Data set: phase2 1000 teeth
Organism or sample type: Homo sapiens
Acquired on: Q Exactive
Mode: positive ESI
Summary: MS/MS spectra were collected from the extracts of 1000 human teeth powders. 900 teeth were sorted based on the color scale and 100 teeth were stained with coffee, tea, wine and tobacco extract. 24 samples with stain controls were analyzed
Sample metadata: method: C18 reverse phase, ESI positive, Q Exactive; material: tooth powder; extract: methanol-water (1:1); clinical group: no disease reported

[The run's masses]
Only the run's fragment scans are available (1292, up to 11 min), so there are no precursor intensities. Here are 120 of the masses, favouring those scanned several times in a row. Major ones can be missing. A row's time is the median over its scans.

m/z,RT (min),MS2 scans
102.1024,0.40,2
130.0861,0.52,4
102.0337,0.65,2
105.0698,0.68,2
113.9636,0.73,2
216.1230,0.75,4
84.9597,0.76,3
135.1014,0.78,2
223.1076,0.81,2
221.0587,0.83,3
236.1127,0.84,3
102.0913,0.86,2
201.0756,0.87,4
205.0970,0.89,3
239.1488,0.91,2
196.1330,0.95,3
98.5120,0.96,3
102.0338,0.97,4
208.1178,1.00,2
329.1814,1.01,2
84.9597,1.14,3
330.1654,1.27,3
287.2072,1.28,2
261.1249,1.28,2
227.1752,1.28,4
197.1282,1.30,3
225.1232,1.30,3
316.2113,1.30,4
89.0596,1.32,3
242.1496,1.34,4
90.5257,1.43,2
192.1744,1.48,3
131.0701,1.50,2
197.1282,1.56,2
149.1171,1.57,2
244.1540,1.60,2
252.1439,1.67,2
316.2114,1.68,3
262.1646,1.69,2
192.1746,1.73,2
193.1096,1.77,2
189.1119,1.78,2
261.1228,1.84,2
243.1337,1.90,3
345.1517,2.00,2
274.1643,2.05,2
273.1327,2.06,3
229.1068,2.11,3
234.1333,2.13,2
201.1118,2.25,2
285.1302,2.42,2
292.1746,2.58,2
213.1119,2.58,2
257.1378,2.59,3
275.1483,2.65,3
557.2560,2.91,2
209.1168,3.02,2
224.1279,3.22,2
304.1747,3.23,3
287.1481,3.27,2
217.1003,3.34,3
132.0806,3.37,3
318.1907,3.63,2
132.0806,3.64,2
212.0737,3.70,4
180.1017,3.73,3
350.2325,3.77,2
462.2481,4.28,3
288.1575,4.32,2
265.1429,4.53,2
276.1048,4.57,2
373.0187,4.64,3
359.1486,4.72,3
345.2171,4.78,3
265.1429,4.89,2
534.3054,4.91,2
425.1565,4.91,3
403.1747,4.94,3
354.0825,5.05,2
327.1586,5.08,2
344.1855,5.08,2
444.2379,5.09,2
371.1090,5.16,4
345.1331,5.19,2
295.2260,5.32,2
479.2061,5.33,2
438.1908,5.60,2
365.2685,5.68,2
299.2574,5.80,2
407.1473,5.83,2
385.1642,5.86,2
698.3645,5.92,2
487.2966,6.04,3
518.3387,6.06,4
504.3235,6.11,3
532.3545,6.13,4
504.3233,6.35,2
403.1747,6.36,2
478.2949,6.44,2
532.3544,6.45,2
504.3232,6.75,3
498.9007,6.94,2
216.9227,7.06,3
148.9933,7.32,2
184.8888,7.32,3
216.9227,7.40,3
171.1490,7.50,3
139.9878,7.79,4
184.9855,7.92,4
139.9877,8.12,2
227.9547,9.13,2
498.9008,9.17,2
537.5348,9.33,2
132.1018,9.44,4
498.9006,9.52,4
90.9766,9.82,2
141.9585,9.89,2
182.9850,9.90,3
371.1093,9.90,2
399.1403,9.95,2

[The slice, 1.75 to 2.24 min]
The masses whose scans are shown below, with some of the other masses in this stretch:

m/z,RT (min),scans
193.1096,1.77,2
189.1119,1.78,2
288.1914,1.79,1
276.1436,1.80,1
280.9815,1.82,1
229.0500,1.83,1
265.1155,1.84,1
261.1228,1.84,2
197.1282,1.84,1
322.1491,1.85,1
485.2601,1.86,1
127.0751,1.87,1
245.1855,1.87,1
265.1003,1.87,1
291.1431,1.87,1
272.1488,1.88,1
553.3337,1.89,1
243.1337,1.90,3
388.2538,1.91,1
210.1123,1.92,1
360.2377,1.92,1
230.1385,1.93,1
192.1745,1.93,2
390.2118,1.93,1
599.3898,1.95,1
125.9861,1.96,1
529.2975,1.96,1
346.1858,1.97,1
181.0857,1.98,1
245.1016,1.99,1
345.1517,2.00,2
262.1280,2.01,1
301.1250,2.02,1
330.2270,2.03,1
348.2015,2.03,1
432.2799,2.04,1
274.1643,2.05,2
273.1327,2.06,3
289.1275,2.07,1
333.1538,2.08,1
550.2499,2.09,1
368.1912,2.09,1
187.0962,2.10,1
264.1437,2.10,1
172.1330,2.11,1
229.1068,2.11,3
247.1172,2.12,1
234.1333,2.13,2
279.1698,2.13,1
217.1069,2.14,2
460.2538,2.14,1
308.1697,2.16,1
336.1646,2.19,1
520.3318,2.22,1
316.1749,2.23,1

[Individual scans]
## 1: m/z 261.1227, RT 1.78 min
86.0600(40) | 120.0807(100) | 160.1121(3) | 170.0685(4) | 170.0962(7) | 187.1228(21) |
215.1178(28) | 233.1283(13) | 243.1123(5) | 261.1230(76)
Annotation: Tentative: cyclo(-L-Phe-D-6-Hyp) (C14H16N2O3, [M+H]+), O=C1C(Cc2ccccc2)NC(=O)C2(O)CCCN12, or a close isomer. (Organic acids and derivatives > Carboxylic acids and derivatives).
Peak formulas, by exact mass: m/z 261.1230 C14H17N2O3+ (precursor); m/z 215.1178 C13H15N2O+; m/z 187.1228 C12H15N2+; m/z 170.0962 C12H12N+; m/z 160.1121 C11H14N+; m/z 120.0807 C8H10N+; m/z 86.0600 C4H8NO+

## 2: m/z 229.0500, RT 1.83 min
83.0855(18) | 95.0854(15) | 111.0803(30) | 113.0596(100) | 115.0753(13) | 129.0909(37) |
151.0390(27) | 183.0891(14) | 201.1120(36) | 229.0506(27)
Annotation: Formula: undetermined. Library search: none.

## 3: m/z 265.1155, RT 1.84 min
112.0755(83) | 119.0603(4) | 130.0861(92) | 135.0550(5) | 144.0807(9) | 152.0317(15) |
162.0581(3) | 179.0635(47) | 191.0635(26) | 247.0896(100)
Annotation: Tentative composition C11H18N2NaO4+. A better scan would help confirm this.
Ranked candidates for C11H18N2O4 [M+Na]+: Pyroglutamylleucine, CC(C)CC(NC(=O)C1CCC(=O)N1)C(=O)O, p=10%; none of these, p=90%
Peak formulas, by exact mass: m/z 152.0317 C5H7NNaO3+; m/z 144.0807 C10H10N+; m/z 135.0550 C7H7N2O+; m/z 130.0861 C6H12NO2+; m/z 119.0603 C7H7N2+; m/z 112.0755 C6H10NO+

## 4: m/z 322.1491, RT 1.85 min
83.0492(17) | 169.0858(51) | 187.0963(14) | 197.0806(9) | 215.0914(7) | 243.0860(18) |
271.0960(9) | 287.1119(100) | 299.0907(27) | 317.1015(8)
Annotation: Losses from the precursor: H2O + NH3 to 287.1119. Low-mass fragments fit 83.0492 C5H7O+. Formula: undetermined. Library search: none.

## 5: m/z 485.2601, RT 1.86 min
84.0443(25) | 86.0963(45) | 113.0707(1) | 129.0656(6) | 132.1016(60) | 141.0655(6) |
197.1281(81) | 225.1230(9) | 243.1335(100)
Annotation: Tentative composition C22H37N4O8+. Class: Carboxylic acids and derivatives.
Peak formulas, by exact mass: m/z 243.1335 C11H19N2O4+; m/z 225.1230 C11H17N2O3+; m/z 197.1281 C10H17N2O2+; m/z 141.0655 C6H9N2O2+; m/z 132.1016 C6H14NO2+; m/z 129.0656 C5H9N2O2+; m/z 86.0963 C5H12N+; m/z 84.0443 C4H6NO+

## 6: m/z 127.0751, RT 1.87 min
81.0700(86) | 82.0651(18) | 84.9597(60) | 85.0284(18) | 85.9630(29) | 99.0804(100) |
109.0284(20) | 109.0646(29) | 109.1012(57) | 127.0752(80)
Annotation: Likely formula C7H10O2 ([M+H]+, ion C7H11O2+).
Ranked candidates for C7H10O2 [M+H]+: 3,4-Dimethyl-1,2-cyclopentanedione, CC1CC(=O)C(=O)C1C, p=5%; 4-hydroxy-2,3-dimethylcyclopent-3-en-1-one, CC1=C(O)CC(=O)C1C, p=5%; 3-Methyl-1,2-cyclohexanedione, CC1CCCC(=O)C1=O, p=5%; none of these, p=85%
Peak formulas, by exact mass: m/z 127.0752 C7H11O2+ (precursor); m/z 109.0646 C7H9O+; m/z 99.0804 C6H11O+; m/z 85.0284 C4H5O2+; m/z 81.0700 C6H9+

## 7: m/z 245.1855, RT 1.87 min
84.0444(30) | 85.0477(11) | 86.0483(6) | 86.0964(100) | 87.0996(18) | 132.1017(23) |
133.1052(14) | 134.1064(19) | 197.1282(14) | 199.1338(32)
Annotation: Likely Leucylleucine, CC(C)CC(N)C(=O)NC(CC(C)C)C(=O)O or a close isomer (C12H24N2O3, [M+H]+). Class: Carboxylic acids and derivatives.
Ranked candidates for C12H24N2O3 [M+H]+: Leucylleucine, CC(C)CC(N)C(=O)NC(CC(C)C)C(=O)O, p=23%; H-Leu-Ile-OH, CCC(C)C(NC(=O)C(N)CC(C)C)C(=O)O, p=11%; H-Ile-Leu-OH, CCC(C)C(N)C(=O)NC(CC(C)C)C(=O)O, p=6%; Isoleucylisoleucine, CCC(C)C(N)C(=O)NC(C(=O)O)C(C)CC, p=3%; none of these, p=57%
Peak formulas, by exact mass: m/z 197.1282 C10H17N2O2+; m/z 132.1017 C6H14NO2+; m/z 86.0964 C5H12N+; m/z 84.0444 C4H6NO+

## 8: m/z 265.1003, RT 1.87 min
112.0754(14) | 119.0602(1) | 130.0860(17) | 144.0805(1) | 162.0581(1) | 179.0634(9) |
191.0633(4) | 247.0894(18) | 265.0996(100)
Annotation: Likely formula C13H16N2O2S ([M+H]+, ion C13H17N2O2S+). Class: Benzene and substituted derivatives.
Ranked candidates for C13H16N2O2S [M+H]+: CC(CN1CCSC1=Nc1ccccc1)C(=O)O (in silico), p=16%; OC1CCN2C(=Nc3ccccc3)SCC2C1O, p=4%; O=C(O)CCCN1CCSC1=Nc1ccccc1 (in silico), p=4%; none of these, p=76%
Peak formulas, by exact mass: m/z 265.0996 C13H17N2O2S+ (precursor); m/z 247.0894 C13H15N2OS+; m/z 191.0633 C10H11N2S+; m/z 179.0634 C9H11N2S+; m/z 130.0860 C6H12NO2+; m/z 112.0754 C6H10NO+

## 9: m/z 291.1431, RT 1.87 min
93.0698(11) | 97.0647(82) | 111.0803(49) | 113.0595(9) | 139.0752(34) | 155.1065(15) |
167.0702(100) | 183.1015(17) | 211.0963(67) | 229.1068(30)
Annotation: Tentative composition C13H23O7+. Another ion of the same compound would help confirm this.
Peak formulas, by exact mass: m/z 229.1068 C11H17O5+; m/z 211.0963 C11H15O4+; m/z 183.1015 C10H15O3+; m/z 155.1065 C9H15O2+; m/z 139.0752 C8H11O2+; m/z 113.0595 C6H9O2+; m/z 111.0803 C7H11O+; m/z 97.0647 C6H9O+; m/z 93.0698 C7H9+

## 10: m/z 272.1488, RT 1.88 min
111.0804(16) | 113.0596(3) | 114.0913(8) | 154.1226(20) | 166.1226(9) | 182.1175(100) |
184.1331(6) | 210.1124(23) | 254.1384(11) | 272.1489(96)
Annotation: Ion formula C13H22NO5+; adduct and structure open.
Peak formulas, by exact mass: m/z 272.1489 C13H22NO5+ (precursor); m/z 254.1384 C13H20NO4+; m/z 210.1124 C11H16NO3+; m/z 184.1331 C10H18NO2+; m/z 182.1175 C10H16NO2+; m/z 166.1226 C10H16NO+; m/z 154.1226 C9H16NO+; m/z 114.0913 C6H12NO+; m/z 111.0804 C7H11O+

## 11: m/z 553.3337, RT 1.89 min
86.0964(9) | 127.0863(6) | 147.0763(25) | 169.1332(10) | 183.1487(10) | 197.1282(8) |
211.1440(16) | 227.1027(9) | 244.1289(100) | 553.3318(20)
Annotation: Tentatively CC(C)CC(N)C(=O)N1CCCC1C(=O)NC(C(=O)N1CCCC1C(=O)NC(CCC(N)=O)C(=O)O)C(C)C or a related isomer (C26H44N6O7, [M+H]+).
Ranked candidates for C26H44N6O7 [M+H]+: CC(C)CC(N)C(=O)N1CCCC1C(=O)NC(C(=O)N1CCCC1C(=O)NC(CCC(N)=O)C(=O)O)C(C)C, p=26%; CCC(C)C(N)C(=O)N1CCCC1C(=O)NC(C(=O)N1CCCC1C(=O)NC(CCC(N)=O)C(=O)O)C(C)C (in silico), p=4%; none of these, p=70%
Peak formulas, by exact mass: m/z 553.3318 C26H45N6O7+ (precursor); m/z 244.1289 C10H18N3O4+; m/z 227.1027 C10H15N2O4+; m/z 211.1440 C11H19N2O2+; m/z 197.1282 C10H17N2O2+; m/z 183.1487 C10H19N2O+; m/z 169.1332 C9H17N2O+; m/z 147.0763 C5H11N2O3+; m/z 127.0863 C6H11N2O+; m/z 86.0964 C5H12N+

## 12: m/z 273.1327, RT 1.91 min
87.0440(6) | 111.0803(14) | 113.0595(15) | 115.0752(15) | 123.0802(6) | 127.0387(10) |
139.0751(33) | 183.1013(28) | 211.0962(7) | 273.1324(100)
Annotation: Tentative composition C13H21O6+.
Peak formulas, by exact mass: m/z 273.1324 C13H21O6+ (precursor); m/z 211.0962 C11H15O4+; m/z 183.1013 C10H15O3+; m/z 139.0751 C8H11O2+; m/z 127.0387 C6H7O3+; m/z 123.0802 C8H11O+; m/z 115.0752 C6H11O2+; m/z 113.0595 C6H9O2+; m/z 111.0803 C7H11O+; m/z 87.0440 C4H7O2+

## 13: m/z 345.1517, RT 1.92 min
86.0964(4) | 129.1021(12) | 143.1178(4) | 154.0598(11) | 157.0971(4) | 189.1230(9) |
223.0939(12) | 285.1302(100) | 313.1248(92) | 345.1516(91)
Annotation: Losses from the precursor: CH4O to 313.1248, C2H4O2 to 285.1302. Low-mass fragments fit 129.1021 C6H13N2O+. Candidate ion formulas, none certain: C14H26NaO8+, score 0.40. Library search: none.

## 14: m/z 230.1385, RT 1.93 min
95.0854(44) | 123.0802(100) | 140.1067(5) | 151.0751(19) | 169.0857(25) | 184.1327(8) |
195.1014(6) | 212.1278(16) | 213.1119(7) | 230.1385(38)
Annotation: Ion formula C11H20NO4+; adduct and structure open.
Peak formulas, by exact mass: m/z 230.1385 C11H20NO4+ (precursor); m/z 213.1119 C11H17O4+; m/z 212.1278 C11H18NO3+; m/z 195.1014 C11H15O3+; m/z 184.1327 C10H18NO2+; m/z 169.0857 C9H13O3+; m/z 151.0751 C9H11O2+; m/z 140.1067 C8H14NO+; m/z 123.0802 C8H11O+; m/z 95.0854 C7H11+

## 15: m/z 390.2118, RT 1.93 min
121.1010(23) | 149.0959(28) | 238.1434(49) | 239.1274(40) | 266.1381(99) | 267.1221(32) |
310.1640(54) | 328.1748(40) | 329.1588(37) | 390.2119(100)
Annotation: Low-mass fragments fit 149.0959 C10H13O+, 121.1010 C9H13+. Formula: undetermined. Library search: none.

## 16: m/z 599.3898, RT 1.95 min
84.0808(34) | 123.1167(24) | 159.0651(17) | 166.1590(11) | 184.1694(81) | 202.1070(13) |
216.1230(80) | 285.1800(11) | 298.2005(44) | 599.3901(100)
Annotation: Tentative composition C31H55N2O9+.
Peak formulas, by exact mass: m/z 599.3901 C31H55N2O9+ (precursor); m/z 298.2005 C16H28NO4+; m/z 285.1800 C14H25N2O4+; m/z 216.1230 C10H18NO4+; m/z 202.1070 C9H16NO4+; m/z 184.1694 C11H22NO+; m/z 166.1590 C11H20N+; m/z 159.0651 C7H11O4+; m/z 123.1167 C9H15+; m/z 84.0808 C5H10N+

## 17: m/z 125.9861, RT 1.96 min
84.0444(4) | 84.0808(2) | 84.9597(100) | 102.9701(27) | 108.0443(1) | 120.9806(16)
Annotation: Likely calcium adduct ion: CaC3H4NO2+.

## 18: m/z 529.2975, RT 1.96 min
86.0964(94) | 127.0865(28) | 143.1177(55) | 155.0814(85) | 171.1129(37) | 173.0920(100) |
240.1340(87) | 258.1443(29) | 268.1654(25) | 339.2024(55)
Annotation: Low-mass fragments fit 173.0920 C7H13N2O3+, 171.1129 C8H15N2O2+, 155.0814 C7H11N2O2+, 143.1177 C7H15N2O+, 127.0865 C6H11N2O+, 86.0964 C5H12N+. Commonly read as 86.0964 (leucine or isoleucine immonium), though other structures fit. Candidate ion formulas, none certain: C23H41N6O8+, score 0.39. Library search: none.

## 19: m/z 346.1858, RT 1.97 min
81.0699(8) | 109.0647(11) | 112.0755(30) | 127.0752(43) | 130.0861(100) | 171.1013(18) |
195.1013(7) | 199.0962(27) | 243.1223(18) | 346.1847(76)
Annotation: Tentative composition C16H28NO7+. Class: Carboxylic acids and derivatives.
Peak formulas, by exact mass: m/z 346.1847 C16H28NO7+ (precursor); m/z 243.1223 C12H19O5+; m/z 199.0962 C10H15O4+; m/z 195.1013 C11H15O3+; m/z 171.1013 C9H15O3+; m/z 130.0861 C6H12NO2+; m/z 127.0752 C7H11O2+; m/z 112.0755 C6H10NO+; m/z 109.0647 C7H9O+; m/z 81.0699 C6H9+

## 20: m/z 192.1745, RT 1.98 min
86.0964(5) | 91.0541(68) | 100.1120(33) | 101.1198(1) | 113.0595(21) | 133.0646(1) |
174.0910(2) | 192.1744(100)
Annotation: Tentatively Benzyl-triethylammonium, CC[N+](CC)(CC)Cc1ccccc1 or a related isomer (C13H22N, [M]+). Class: Benzene and substituted derivatives.
Ranked candidates for C13H22N [M]+: Benzyl-triethylammonium, CC[N+](CC)(CC)Cc1ccccc1, p=46%; none of these, p=54%
Peak formulas, by exact mass: m/z 192.1744 C13H22N+ (precursor); m/z 100.1120 C6H14N+; m/z 91.0541 C7H7+; m/z 86.0964 C5H12N+

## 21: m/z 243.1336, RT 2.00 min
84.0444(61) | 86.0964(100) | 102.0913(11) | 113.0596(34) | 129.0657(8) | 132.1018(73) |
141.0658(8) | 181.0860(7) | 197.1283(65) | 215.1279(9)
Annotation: Likely formula C11H18N2O4 ([M+H]+, ion C11H19N2O4+). Class: Carboxylic acids and derivatives.
Ranked candidates for C11H18N2O4 [M+H]+: Pyroglutamylleucine, CC(C)CC(NC(=O)C1CCC(=O)N1)C(=O)O, p=13%; CC(C)CC1NC(=O)C(CCC(=O)O)NC1=O, p=3%; none of these, p=84%
Peak formulas, by exact mass: m/z 197.1283 C10H17N2O2+; m/z 181.0860 C10H13O3+; m/z 141.0658 C6H9N2O2+; m/z 132.1018 C6H14NO2+; m/z 129.0657 C5H9N2O2+; m/z 113.0596 C6H9O2+; m/z 102.0913 C5H12NO+; m/z 86.0964 C5H12N+; m/z 84.0444 C4H6NO+

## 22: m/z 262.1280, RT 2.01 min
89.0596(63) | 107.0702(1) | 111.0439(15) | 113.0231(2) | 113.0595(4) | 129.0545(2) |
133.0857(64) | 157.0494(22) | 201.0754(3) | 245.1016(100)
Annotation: Ion formula C11H20NO6+; adduct and structure open.
Peak formulas, by exact mass: m/z 245.1016 C11H17O6+; m/z 157.0494 C7H9O4+; m/z 133.0857 C6H13O3+; m/z 111.0439 C6H7O2+; m/z 89.0596 C4H9O2+

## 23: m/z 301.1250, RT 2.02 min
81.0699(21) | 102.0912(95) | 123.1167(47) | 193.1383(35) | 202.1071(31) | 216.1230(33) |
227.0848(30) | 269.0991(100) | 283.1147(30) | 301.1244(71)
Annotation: Losses from the precursor: H2O to 283.1147, CH4O to 269.0991. Low-mass fragments fit 123.1167 C9H15+, 81.0699 C6H9+. Formula: undetermined. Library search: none.

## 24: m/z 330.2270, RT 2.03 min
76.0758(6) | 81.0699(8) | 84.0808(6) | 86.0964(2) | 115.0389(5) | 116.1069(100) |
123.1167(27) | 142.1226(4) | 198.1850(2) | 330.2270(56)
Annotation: Likely formula C17H31NO5 ([M+H]+, ion C17H32NO5+). Class: Fatty Acyls.
Ranked candidates for C17H31NO5 [M+H]+: COCCN1C(C)(C)CC(OC(=O)CCCC(=O)O)CC1(C)C (in silico), p=9%; COCCN1C(C)(C)CC(OC(=O)CCC(=O)OC)CC1(C)C (in silico), p=6%; none of these, p=85%
Peak formulas, by exact mass: m/z 330.2270 C17H32NO5+ (precursor); m/z 142.1226 C8H16NO+; m/z 123.1167 C9H15+; m/z 116.1069 C6H14NO+; m/z 115.0389 C5H7O3+; m/z 84.0808 C5H10N+; m/z 81.0699 C6H9+; m/z 76.0758 C3H10NO+

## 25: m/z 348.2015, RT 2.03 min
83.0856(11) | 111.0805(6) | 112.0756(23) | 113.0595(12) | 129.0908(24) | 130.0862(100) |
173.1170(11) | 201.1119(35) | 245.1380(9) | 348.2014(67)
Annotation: Tentative composition C16H30NO7+.
Peak formulas, by exact mass: m/z 348.2014 C16H30NO7+ (precursor); m/z 245.1380 C12H21O5+; m/z 201.1119 C10H17O4+; m/z 173.1170 C9H17O3+; m/z 130.0862 C6H12NO2+; m/z 129.0908 C7H13O2+; m/z 113.0595 C6H9O2+; m/z 112.0756 C6H10NO+; m/z 111.0805 C7H11O+; m/z 83.0856 C6H11+

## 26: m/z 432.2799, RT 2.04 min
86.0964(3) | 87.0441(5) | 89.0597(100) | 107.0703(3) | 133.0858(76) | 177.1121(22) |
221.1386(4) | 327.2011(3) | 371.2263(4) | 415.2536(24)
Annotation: [M+NH4]+ of C18H38O10, probably Nonaethylene glycol, OCCOCCOCCOCCOCCOCCOCCOCCOCCO. Class: Organooxygen compounds.
Ranked candidates for C18H38O10 [M+NH4]+: Nonaethylene glycol, OCCOCCOCCOCCOCCOCCOCCOCCOCCO, p=88%; none of these, p=12%
Peak formulas, by exact mass: m/z 415.2536 C18H39O10+; m/z 177.1121 C8H17O4+ from *CCOCCOCCOCCO; m/z 133.0858 C6H13O3+ from *CCOCCOCCO; m/z 89.0597 C4H9O2+ from *CCOCCO; m/z 87.0441 C4H7O2+

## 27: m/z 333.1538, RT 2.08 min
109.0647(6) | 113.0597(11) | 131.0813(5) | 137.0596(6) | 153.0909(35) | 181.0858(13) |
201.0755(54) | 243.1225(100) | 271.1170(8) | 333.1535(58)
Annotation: Tentative composition C15H25O8+.
Ranked candidates for C15H24O8 [M+H]+: bis(2-hydroxyethyl) 4,4-diacetylheptanedioate, CC(=O)C(CCC(=O)OCCO)(CCC(=O)OCCO)C(C)=O, p=19%; bis(acetyloxymethyl) nonanedioate, CC(=O)OCOC(=O)CCCCCCCC(=O)OCOC(C)=O, p=5%; CC1=C(O)C(=O)CC(C)(C)C1OC1OC(CO)C(O)C(O)C1O, p=3%; none of these, p=73%
Peak formulas, by exact mass: m/z 333.1535 C15H25O8+ (precursor); m/z 271.1170 C13H19O6+; m/z 243.1225 C12H19O5+; m/z 201.0755 C9H13O5+; m/z 181.0858 C10H13O3+; m/z 153.0909 C9H13O2+; m/z 137.0596 C8H9O2+; m/z 113.0597 C6H9O2+; m/z 109.0647 C7H9O+

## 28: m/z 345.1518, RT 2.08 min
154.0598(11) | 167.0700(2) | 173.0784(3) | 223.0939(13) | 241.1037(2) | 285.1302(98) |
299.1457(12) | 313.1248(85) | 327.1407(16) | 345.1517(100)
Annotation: Likely formula C14H26O8 ([M+Na]+, ion C14H26NaO8+).
Ranked candidates for C14H26O8 [M+Na]+: (5-acetyloxy-2,3,4,6-tetramethoxyhexyl) acetate, COCC(OC(C)=O)C(OC)C(OC)C(COC(C)=O)OC, p=26%; (6-acetyloxy-2,3,4,5-tetramethoxyhexyl) acetate, COC(COC(C)=O)C(OC)C(OC)C(COC(C)=O)OC, p=8%; COCC(OC(C)=O)(C(C)=O)C(OC)C(OC)C(CO)OC, p=4%; none of these, p=62%
Peak formulas, by exact mass: m/z 345.1517 C14H26NaO8+ (precursor); m/z 327.1407 C14H24NaO7+; m/z 313.1248 C13H22NaO7+; m/z 299.1457 C13H24NaO6+; m/z 285.1302 C12H22NaO6+; m/z 223.0939 C10H16NaO4+

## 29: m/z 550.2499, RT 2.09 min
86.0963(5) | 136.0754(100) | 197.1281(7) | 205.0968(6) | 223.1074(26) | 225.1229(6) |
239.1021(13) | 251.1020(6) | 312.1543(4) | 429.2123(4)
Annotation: Likely formula C25H35N5O9 ([M+H]+, ion C25H36N5O9+). Class: Polypeptides.
Ranked candidates for C25H35N5O9 [M+H]+: CC(C)CC(NC(=O)C1CCC(=O)N1)C(=O)NC(CO)C(=O)NC(Cc1ccc(O)cc1)C(=O)NCC(=O)O (in silico), p=12%; CCC(C)C(NC(=O)C1CCC(=O)N1)C(=O)NC(CO)C(=O)NC(Cc1ccc(O)cc1)C(=O)NCC(=O)O (in silico), p=4%; none of these, p=84%
Peak formulas, by exact mass: m/z 312.1543 C14H22N3O5+; m/z 251.1020 C12H15N2O4+; m/z 239.1021 C11H15N2O4+; m/z 225.1229 C11H17N2O3+; m/z 223.1074 C11H15N2O3+; m/z 205.0968 C11H13N2O2+; m/z 197.1281 C10H17N2O2+; m/z 136.0754 C8H10NO+; m/z 86.0963 C5H12N+

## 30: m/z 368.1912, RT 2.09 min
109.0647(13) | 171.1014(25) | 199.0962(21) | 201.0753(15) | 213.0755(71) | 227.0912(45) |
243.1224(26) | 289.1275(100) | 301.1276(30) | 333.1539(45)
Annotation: Likely formula C15H26O9 ([M+NH4]+, ion C15H30NO9+).
Peak formulas, by exact mass: m/z 333.1539 C15H25O8+; m/z 301.1276 C14H21O7+; m/z 289.1275 C13H21O7+; m/z 243.1224 C12H19O5+; m/z 201.0753 C9H13O5+; m/z 199.0962 C10H15O4+; m/z 171.1014 C9H15O3+; m/z 109.0647 C7H9O+

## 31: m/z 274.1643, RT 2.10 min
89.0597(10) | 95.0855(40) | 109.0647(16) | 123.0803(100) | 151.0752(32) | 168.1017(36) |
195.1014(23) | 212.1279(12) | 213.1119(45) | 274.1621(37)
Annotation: Ion formula C13H24NO5+; adduct and structure open.
Peak formulas, by exact mass: m/z 274.1621 C13H24NO5+ (precursor); m/z 213.1119 C11H17O4+; m/z 212.1279 C11H18NO3+; m/z 195.1014 C11H15O3+; m/z 168.1017 C9H14NO2+; m/z 123.0803 C8H11O+; m/z 109.0647 C7H9O+; m/z 95.0855 C7H11+; m/z 89.0597 C4H9O2+

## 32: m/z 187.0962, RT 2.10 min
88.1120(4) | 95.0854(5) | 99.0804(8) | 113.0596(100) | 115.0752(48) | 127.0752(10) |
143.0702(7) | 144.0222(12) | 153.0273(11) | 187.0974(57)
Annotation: Ion formula C9H15O4+; adduct and structure open.
Peak formulas, by exact mass: m/z 187.0974 C9H15O4+ (precursor); m/z 143.0702 C7H11O3+; m/z 127.0752 C7H11O2+; m/z 115.0752 C6H11O2+; m/z 113.0596 C6H9O2+; m/z 99.0804 C6H11O+; m/z 95.0854 C7H11+

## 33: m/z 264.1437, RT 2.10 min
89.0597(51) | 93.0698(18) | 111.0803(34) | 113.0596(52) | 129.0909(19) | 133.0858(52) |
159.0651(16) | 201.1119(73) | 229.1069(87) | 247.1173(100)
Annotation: Ion formula C11H22NO6+; adduct and structure open.
Peak formulas, by exact mass: m/z 247.1173 C11H19O6+; m/z 229.1069 C11H17O5+; m/z 201.1119 C10H17O4+; m/z 159.0651 C7H11O4+; m/z 133.0858 C6H13O3+; m/z 129.0909 C7H13O2+; m/z 113.0596 C6H9O2+; m/z 111.0803 C7H11O+; m/z 93.0698 C7H9+; m/z 89.0597 C4H9O2+

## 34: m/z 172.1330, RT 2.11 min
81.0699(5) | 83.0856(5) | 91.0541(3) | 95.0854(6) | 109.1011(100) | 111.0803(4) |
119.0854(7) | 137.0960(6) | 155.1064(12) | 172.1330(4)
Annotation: Likely formula C9H14O2 ([M+NH4]+, ion C9H18NO2+).
Peak formulas, by exact mass: m/z 172.1330 C9H18NO2+ (precursor); m/z 155.1064 C9H15O2+; m/z 137.0960 C9H13O+; m/z 119.0854 C9H11+; m/z 109.1011 C8H13+; m/z 95.0854 C7H11+; m/z 83.0856 C6H11+; m/z 81.0699 C6H9+

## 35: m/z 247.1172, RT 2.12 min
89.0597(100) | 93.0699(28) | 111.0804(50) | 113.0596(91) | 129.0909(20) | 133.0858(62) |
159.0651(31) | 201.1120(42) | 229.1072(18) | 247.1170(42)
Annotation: Tentative composition C11H19O6+.
Peak formulas, by exact mass: m/z 247.1170 C11H19O6+ (precursor); m/z 229.1072 C11H17O5+; m/z 201.1120 C10H17O4+; m/z 159.0651 C7H11O4+; m/z 133.0858 C6H13O3+; m/z 129.0909 C7H13O2+; m/z 113.0596 C6H9O2+; m/z 111.0804 C7H11O+; m/z 93.0699 C7H9+; m/z 89.0597 C4H9O2+

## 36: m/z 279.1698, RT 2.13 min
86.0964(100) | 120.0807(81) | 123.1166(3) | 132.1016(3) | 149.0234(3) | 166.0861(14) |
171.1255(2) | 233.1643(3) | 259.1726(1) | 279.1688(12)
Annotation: Tentatively H-Leu-Phe-OH, CC(C)CC(N)C(=O)NC(Cc1ccccc1)C(=O)O or a related isomer (C15H22N2O3, [M+H]+). Class: Carboxylic acids and derivatives.
Peak formulas, by exact mass: m/z 279.1688 C15H23N2O3+ (precursor); m/z 166.0861 C9H12NO2+; m/z 120.0807 C8H10N+; m/z 86.0964 C5H12N+

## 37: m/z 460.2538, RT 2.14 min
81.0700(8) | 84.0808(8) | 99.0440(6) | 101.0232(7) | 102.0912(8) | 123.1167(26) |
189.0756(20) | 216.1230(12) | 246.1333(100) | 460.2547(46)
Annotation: Tentative composition C22H38NO9+.
Peak formulas, by exact mass: m/z 460.2547 C22H38NO9+ (precursor); m/z 246.1333 C11H20NO5+; m/z 216.1230 C10H18NO4+; m/z 189.0756 C8H13O5+; m/z 123.1167 C9H15+; m/z 102.0912 C5H12NO+; m/z 101.0232 C4H5O3+; m/z 99.0440 C5H7O2+; m/z 84.0808 C5H10N+; m/z 81.0700 C6H9+

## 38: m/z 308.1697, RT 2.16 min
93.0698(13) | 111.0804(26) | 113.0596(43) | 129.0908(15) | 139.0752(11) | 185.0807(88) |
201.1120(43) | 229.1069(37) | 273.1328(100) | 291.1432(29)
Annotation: Tentative composition C13H26NO7+. A better scan would help confirm this.
Peak formulas, by exact mass: m/z 291.1432 C13H23O7+; m/z 273.1328 C13H21O6+; m/z 229.1069 C11H17O5+; m/z 201.1120 C10H17O4+; m/z 139.0752 C8H11O2+; m/z 129.0908 C7H13O2+; m/z 113.0596 C6H9O2+; m/z 111.0804 C7H11O+; m/z 93.0698 C7H9+

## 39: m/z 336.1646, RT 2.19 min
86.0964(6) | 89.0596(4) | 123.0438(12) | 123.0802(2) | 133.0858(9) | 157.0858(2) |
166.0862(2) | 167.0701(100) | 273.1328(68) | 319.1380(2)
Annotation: Ion formula C14H26NO8+; adduct and structure open.
Peak formulas, by exact mass: m/z 273.1328 C13H21O6+; m/z 167.0701 C9H11O3+; m/z 133.0858 C6H13O3+; m/z 123.0438 C7H7O2+; m/z 89.0596 C4H9O2+

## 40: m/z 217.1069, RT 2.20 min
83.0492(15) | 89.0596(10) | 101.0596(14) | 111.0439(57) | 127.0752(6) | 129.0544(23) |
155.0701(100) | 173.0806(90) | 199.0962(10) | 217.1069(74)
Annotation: Ion formula C10H17O5+; adduct and structure open.
Peak formulas, by exact mass: m/z 217.1069 C10H17O5+ (precursor); m/z 199.0962 C10H15O4+; m/z 173.0806 C8H13O4+; m/z 155.0701 C8H11O3+; m/z 129.0544 C6H9O3+; m/z 127.0752 C7H11O2+; m/z 111.0439 C6H7O2+; m/z 101.0596 C5H9O2+; m/z 89.0596 C4H9O2+; m/z 83.0492 C5H7O+

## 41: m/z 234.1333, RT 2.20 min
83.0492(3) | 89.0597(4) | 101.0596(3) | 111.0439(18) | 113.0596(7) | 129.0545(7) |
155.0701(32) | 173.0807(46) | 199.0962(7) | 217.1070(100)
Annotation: Ion formula C10H20NO5+; adduct and structure open.
Peak formulas, by exact mass: m/z 217.1070 C10H17O5+; m/z 199.0962 C10H15O4+; m/z 173.0807 C8H13O4+; m/z 155.0701 C8H11O3+; m/z 129.0545 C6H9O3+; m/z 113.0596 C6H9O2+; m/z 111.0439 C6H7O2+

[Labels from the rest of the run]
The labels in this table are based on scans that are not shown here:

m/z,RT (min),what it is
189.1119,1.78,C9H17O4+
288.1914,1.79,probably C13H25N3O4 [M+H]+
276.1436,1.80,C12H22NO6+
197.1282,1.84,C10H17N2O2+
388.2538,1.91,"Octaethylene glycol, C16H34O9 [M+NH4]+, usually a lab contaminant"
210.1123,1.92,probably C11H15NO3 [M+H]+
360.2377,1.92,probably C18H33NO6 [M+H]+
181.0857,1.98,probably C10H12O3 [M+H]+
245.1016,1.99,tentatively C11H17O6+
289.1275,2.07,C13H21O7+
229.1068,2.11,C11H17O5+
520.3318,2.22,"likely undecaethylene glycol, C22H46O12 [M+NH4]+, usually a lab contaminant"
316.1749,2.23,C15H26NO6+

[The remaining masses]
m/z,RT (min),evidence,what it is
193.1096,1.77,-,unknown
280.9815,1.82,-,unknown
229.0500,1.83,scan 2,unknown
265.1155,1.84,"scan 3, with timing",probably [M+Na]+ of the molecule that gives 243.1337 (C11H18N2O4)
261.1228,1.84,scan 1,"tentatively cyclo(-L-Phe-D-6-Hyp) or an isomer, C14H16N2O3 [M+H]+"
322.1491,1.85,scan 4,unknown
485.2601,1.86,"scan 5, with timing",probably [2M+H]+ of the molecule that gives 243.1337 (C11H18N2O4)
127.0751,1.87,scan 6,probably C7H10O2 [M+H]+
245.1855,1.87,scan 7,"likely Leucylleucine or an isomer, C12H24N2O3 [M+H]+"
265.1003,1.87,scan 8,probably C13H16N2O2S [M+H]+
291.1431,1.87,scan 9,tentatively C13H23O7+
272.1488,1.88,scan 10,C13H22NO5+
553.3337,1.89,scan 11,"tentatively CC(C)CC(N)C(=O)N1CCCC1C(=O)NC(C(=O)N1CCCC1C(=O)NC(CCC(N)=O)C(=O)O)C(C)C or an isomer, C26H44N6O7 [M+H]+"
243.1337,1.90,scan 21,probably C11H18N2O4 [M+H]+
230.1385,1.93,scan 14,C11H20NO4+
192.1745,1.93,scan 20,"tentatively Benzyl-triethylammonium or an isomer, C13H22N [M]+, usually a lab contaminant"
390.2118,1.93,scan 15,unknown
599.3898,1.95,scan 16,tentatively C31H55N2O9+
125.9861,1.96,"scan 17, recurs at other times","probably a calcium adduct ion (perhaps background, or a peak's tail)"
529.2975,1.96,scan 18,unknown
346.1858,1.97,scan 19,tentatively C16H28NO7+
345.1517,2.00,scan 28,probably C14H26O8 [M+Na]+
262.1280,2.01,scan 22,C11H20NO6+
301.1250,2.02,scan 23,unknown
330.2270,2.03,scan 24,probably C17H31NO5 [M+H]+
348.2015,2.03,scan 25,tentatively C16H30NO7+
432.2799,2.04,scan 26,"likely Nonaethylene glycol, C18H38O10 [M+NH4]+, usually a lab contaminant"
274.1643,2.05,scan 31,C13H24NO5+
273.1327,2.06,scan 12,tentatively C13H21O6+
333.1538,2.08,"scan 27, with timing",probably [M+H-H2O]+ of the molecule that gives 368.1912 (C15H26O9)
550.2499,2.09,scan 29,probably C25H35N5O9 [M+H]+
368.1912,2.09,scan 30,probably C15H26O9 [M+NH4]+
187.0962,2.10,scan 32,C9H15O4+
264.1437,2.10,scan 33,C11H22NO6+
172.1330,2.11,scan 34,probably C9H14O2 [M+NH4]+
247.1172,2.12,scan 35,tentatively C11H19O6+
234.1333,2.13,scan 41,C10H20NO5+
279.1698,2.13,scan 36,"tentatively H-Leu-Phe-OH or an isomer, C15H22N2O3 [M+H]+"
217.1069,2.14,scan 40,C10H17O5+
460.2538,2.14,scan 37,tentatively C22H38NO9+
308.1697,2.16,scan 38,tentatively C13H26NO7+
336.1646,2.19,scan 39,C14H26NO8+

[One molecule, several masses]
- At 1.90 min, 3 masses probably come from one molecule, C11H18N2O4: 243.1337 [M+H]+, 265.1155 [M+Na]+ and 485.2601 [2M+H]+.
- At 2.09 min, 2 masses probably come from one molecule, C15H26O9: 368.1912 [M+NH4]+ and 333.1538 [M+H-H2O]+.